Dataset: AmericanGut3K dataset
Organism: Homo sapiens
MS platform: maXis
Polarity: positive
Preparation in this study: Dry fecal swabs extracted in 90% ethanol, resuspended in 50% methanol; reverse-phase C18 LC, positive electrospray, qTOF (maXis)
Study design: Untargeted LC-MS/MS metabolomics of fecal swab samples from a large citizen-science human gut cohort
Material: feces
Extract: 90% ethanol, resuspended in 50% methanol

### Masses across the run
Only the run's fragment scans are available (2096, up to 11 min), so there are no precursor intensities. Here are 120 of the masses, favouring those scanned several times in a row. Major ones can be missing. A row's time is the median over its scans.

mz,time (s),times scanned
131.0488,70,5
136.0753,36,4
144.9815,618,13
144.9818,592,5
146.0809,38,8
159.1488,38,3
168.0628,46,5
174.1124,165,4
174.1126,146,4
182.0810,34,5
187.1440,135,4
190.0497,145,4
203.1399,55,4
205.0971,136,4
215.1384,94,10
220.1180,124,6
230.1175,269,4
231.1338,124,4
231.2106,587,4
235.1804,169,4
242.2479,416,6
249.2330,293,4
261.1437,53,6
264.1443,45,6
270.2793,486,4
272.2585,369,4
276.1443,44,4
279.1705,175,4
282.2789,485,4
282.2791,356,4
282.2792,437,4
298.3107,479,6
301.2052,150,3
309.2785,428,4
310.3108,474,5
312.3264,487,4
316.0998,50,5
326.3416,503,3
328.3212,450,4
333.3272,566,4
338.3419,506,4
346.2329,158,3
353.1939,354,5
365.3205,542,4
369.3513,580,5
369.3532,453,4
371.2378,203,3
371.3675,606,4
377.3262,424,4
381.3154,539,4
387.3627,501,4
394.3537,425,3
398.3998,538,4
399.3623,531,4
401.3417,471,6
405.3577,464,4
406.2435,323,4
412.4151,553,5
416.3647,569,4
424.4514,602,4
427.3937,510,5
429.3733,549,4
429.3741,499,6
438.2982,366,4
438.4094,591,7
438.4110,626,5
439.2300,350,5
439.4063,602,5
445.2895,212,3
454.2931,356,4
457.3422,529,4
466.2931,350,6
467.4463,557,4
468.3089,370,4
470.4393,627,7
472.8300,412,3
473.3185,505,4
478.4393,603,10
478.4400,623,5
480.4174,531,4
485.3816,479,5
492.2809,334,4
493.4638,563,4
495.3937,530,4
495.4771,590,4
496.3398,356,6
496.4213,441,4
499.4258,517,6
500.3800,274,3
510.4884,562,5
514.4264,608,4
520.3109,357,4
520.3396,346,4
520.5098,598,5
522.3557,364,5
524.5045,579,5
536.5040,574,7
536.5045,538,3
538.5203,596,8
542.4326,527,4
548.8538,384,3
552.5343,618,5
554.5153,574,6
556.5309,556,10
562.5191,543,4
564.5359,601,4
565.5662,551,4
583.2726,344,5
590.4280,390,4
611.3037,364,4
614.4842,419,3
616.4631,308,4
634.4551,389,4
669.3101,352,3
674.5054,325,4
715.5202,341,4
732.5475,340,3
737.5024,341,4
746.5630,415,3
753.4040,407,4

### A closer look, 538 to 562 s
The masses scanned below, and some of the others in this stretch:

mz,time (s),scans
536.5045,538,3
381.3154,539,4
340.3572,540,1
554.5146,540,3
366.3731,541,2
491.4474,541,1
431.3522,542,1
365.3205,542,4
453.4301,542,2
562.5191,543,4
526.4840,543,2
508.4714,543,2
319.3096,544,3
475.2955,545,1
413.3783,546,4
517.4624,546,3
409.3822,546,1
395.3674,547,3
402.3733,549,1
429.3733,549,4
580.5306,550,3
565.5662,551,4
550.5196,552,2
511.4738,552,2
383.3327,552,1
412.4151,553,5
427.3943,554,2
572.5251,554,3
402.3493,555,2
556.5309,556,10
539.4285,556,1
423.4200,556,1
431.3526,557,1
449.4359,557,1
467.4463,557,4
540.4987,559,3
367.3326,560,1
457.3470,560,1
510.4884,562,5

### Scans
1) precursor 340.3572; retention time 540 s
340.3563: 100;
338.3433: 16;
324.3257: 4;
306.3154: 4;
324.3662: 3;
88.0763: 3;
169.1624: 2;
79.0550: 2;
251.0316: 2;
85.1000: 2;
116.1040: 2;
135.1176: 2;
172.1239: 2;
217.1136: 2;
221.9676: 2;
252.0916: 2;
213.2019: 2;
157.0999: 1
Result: Composition C22H46NO+; not identified further. This scan alone may not settle the call.

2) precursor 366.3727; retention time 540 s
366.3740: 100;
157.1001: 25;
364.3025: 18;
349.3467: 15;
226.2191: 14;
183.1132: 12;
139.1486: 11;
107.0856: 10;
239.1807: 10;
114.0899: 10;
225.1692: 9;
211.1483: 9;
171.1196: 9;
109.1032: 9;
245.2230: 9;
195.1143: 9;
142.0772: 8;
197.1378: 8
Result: Ion formula probably C24H48NO+.

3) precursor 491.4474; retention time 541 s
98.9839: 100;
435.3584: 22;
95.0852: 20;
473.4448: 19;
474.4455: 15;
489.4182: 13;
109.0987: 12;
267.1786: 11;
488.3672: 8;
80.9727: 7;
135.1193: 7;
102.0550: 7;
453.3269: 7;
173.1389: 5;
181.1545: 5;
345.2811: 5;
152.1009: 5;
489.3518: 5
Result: Ion formula probably C32H59O3+. This scan alone may not settle the call. Some main peaks are unassigned, so the spectrum may be mixed.

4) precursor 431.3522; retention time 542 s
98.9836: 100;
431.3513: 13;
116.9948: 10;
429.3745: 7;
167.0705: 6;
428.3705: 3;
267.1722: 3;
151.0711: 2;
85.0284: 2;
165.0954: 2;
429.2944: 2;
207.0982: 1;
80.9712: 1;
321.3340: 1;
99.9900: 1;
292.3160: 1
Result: Ion formula probably C28H47O3+. This scan alone may not settle the call. Some main peaks are unassigned, so the spectrum may be mixed.

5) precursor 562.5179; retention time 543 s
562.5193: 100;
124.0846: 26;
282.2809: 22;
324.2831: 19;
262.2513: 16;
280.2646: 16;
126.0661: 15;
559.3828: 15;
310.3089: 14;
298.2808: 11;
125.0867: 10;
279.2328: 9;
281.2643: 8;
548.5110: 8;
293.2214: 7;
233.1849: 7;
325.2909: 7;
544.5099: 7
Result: Composition C36H68NO3+; not identified further. This scan alone may not settle the call.

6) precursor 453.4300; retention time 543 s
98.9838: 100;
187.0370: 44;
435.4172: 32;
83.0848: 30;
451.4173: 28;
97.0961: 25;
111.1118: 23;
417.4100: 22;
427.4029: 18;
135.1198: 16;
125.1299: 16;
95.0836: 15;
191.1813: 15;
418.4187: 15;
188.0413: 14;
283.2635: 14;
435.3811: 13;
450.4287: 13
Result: Ion formula probably C29H57O3+. Some main peaks are unassigned, so the spectrum may be mixed.

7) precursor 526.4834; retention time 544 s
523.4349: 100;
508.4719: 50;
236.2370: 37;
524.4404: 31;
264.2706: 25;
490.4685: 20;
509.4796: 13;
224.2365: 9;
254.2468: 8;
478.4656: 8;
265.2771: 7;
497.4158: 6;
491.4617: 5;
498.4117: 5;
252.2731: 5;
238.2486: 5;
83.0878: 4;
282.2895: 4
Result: Ion formula probably C32H64NO4+.

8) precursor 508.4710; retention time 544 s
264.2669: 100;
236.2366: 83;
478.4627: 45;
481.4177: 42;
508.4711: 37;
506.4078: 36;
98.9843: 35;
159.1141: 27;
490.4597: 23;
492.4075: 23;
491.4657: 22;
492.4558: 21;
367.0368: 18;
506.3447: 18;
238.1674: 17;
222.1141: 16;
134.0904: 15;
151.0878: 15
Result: Ion formula probably C32H62NO3+. This scan alone may not settle the call.

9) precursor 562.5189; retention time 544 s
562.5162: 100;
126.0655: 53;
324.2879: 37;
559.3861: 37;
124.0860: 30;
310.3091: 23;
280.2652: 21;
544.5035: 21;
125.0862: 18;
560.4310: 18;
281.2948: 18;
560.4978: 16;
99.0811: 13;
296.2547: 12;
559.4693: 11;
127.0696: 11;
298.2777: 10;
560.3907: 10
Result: Composition C36H68NO3+; not identified further. This scan alone may not settle the call.

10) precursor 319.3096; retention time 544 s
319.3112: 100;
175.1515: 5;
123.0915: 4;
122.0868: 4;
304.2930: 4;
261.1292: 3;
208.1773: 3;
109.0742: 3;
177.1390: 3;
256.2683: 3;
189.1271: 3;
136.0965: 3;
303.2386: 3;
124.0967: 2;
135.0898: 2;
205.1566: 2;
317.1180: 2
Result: Ion formula probably C21H39N2+. This scan alone may not settle the call.

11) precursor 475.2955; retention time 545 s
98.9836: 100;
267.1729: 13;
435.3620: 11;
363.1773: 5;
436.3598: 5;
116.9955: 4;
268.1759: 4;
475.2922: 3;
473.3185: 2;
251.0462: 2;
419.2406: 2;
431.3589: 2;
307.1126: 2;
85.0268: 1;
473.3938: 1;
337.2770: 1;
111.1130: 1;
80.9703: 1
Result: Ion formula probably C28H44O4P+. This scan alone may not settle the call.
Annotated peaks: 475.2922 precursor; 267.1729 C19H23O+; 98.9836 H4O4P+
Structure candidates for C28H43O4P [M+H]+, most likely first: CC(C)(C)CC(C)(C)c1ccc(OP(=O)(O)Oc2ccc(C(C)(C)CC(C)(C)C)cc2)cc1 0.12; bis(2,4-ditert-butylphenyl) hydrogen phosphate, CC(C)(C)c1ccc(OP(=O)(O)Oc2ccc(C(C)(C)C)cc2C(C)(C)C)c(C(C)(C)C)c1 0.04; something else 0.84

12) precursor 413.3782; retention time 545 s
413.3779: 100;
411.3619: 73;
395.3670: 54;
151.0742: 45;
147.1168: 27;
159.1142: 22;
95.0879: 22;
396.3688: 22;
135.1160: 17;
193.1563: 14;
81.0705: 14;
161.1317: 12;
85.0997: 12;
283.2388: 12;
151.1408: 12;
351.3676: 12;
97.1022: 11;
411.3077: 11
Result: Ion formula probably C29H49O+.

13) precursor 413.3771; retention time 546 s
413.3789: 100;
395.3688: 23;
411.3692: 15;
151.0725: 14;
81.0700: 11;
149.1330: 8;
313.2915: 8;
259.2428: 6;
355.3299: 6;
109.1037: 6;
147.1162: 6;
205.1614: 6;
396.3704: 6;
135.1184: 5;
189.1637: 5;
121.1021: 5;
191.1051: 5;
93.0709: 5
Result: Ion formula probably C29H49O+.

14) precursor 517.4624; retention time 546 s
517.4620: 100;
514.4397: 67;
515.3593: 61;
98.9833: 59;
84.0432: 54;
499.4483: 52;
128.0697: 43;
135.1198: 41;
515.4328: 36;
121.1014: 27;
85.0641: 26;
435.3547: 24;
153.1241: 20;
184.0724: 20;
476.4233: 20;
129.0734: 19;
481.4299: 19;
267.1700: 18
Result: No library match. Formula: undetermined.

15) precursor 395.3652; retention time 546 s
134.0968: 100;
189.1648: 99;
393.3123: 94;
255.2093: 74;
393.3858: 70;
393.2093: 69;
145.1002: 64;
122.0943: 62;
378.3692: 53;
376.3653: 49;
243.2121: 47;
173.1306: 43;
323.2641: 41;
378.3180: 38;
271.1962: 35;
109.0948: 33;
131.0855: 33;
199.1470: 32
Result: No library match. Formula: undetermined. By mass alone: 131.0855 C10H11+.

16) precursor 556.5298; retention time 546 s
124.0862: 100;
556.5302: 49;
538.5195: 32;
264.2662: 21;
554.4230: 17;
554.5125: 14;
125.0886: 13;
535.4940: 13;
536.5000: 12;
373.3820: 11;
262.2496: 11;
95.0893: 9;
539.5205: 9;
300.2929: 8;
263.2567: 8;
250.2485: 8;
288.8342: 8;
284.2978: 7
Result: Ion C34H70NO4+, likely [M+H]+ of C34H69NO4; structure open. Some main peaks are unassigned, so the spectrum may be mixed.

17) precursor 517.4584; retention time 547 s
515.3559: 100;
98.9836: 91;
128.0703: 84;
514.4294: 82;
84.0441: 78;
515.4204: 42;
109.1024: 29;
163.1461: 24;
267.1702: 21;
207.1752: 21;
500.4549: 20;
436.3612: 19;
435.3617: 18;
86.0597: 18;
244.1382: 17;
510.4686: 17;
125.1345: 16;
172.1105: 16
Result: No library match. Formula: undetermined. By mass alone: 128.0703 C6H10NO2+, 86.0597 C4H8NO+, 84.0441 C4H6NO+.

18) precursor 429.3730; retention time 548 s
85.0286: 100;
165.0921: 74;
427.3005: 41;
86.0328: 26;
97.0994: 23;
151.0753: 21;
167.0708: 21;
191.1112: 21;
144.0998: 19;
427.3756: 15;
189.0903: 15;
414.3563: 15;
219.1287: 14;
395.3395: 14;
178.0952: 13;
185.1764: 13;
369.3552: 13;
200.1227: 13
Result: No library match. Formula: undetermined. By mass alone: 151.0753 C9H11O2+, 85.0286 C4H5O2+.

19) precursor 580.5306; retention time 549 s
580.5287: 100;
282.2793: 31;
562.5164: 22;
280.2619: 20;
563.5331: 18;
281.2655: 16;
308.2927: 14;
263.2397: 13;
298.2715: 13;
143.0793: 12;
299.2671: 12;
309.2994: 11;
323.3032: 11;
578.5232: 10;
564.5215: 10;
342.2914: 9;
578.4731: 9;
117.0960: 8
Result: Ion C36H70NO4+, likely [M+H]+ of C36H69NO4; structure open.

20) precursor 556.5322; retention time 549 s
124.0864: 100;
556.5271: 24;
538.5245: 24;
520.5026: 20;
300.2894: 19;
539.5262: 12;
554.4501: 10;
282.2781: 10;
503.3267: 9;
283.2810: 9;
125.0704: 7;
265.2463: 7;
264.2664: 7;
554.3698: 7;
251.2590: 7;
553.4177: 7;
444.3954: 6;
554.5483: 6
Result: Composition C34H70NO4+; not identified further. This scan alone may not settle the call. Some main peaks are unassigned, so the spectrum may be mixed.

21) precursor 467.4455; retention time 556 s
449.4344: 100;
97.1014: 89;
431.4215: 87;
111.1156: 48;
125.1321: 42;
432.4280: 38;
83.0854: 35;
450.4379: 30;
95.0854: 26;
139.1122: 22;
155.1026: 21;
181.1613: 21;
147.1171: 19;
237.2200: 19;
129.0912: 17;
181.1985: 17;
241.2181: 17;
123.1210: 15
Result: Composition C30H59O3+; not identified further.
Annotated peaks: 449.4344 C30H57O2+; 237.2200 C16H29O+; 147.1171 C11H15+; 139.1122 C9H15O+; 129.0912 C7H13O2+; 125.1321 C9H17+; 111.1156 C8H15+; 97.1014 C7H13+; 95.0854 C7H11+; 83.0854 C6H11+

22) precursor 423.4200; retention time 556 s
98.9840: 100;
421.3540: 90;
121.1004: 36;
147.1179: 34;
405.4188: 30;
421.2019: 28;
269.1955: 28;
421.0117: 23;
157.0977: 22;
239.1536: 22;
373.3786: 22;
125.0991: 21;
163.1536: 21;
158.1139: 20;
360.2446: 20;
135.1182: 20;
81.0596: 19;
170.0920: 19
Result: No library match. Formula: undetermined. By mass alone: 170.0920 C7H12N3O2+.

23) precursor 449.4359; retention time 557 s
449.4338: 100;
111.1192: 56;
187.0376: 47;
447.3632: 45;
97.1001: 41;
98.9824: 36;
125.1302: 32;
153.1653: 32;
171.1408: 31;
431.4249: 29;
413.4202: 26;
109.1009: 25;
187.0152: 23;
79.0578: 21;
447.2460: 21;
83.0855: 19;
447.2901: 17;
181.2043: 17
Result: Ion formula probably C30H57O2+. Another ion of the same compound would help confirm this. Some main peaks are unassigned, so the spectrum may be mixed.

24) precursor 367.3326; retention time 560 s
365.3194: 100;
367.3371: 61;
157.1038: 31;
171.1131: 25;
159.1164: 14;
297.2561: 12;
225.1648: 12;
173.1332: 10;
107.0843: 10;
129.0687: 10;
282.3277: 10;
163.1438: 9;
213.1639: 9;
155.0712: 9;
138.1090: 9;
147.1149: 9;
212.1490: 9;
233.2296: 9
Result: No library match. Formula: undetermined. By mass alone: 163.1438 C7H19N2O2+, 159.1164 C12H15+.

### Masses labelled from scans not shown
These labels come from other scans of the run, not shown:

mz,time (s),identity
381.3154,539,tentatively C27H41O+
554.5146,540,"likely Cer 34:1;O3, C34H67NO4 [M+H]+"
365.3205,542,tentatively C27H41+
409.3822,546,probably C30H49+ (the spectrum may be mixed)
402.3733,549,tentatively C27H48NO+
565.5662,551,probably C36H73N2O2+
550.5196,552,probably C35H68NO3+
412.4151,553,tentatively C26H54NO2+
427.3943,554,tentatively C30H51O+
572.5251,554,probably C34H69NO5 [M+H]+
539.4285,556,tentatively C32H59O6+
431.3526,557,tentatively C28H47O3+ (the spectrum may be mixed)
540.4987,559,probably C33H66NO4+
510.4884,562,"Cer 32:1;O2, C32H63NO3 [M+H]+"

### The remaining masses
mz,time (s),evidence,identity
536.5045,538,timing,probably [M+H-H2O]+ of the molecule that gives 554.5146 (likely Cer 34:1;O3)
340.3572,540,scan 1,probably C22H46NO+
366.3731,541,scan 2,tentatively C24H48NO+
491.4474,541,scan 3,tentatively C32H59O3+ (the spectrum may be mixed)
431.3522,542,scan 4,tentatively C28H47O3+ (the spectrum may be mixed)
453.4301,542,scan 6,tentatively C29H57O3+ (the spectrum may be mixed)
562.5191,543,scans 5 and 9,probably C36H68NO3+
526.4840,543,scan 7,tentatively C32H64NO4+
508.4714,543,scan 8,tentatively C32H62NO3+
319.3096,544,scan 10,tentatively C21H39N2+
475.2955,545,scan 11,tentatively C28H44O4P+
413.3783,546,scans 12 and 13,tentatively C29H49O+
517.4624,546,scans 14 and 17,unknown
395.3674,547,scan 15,unknown
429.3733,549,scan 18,unknown
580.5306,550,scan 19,probably C36H69NO4 [M+H]+
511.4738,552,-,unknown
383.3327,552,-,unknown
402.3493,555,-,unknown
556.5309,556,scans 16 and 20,probably C34H69NO4 [M+H]+ (the spectrum may be mixed)
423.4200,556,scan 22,unknown
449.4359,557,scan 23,tentatively C30H57O2+ (the spectrum may be mixed)
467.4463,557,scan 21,C30H59O3+
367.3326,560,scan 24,unknown
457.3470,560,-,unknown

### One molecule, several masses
- At 540 s, 2 masses probably come from one molecule, likely Cer 34:1;O3 (C34H67NO4): 554.5146 [M+H]+ and 536.5045 [M+H-H2O]+.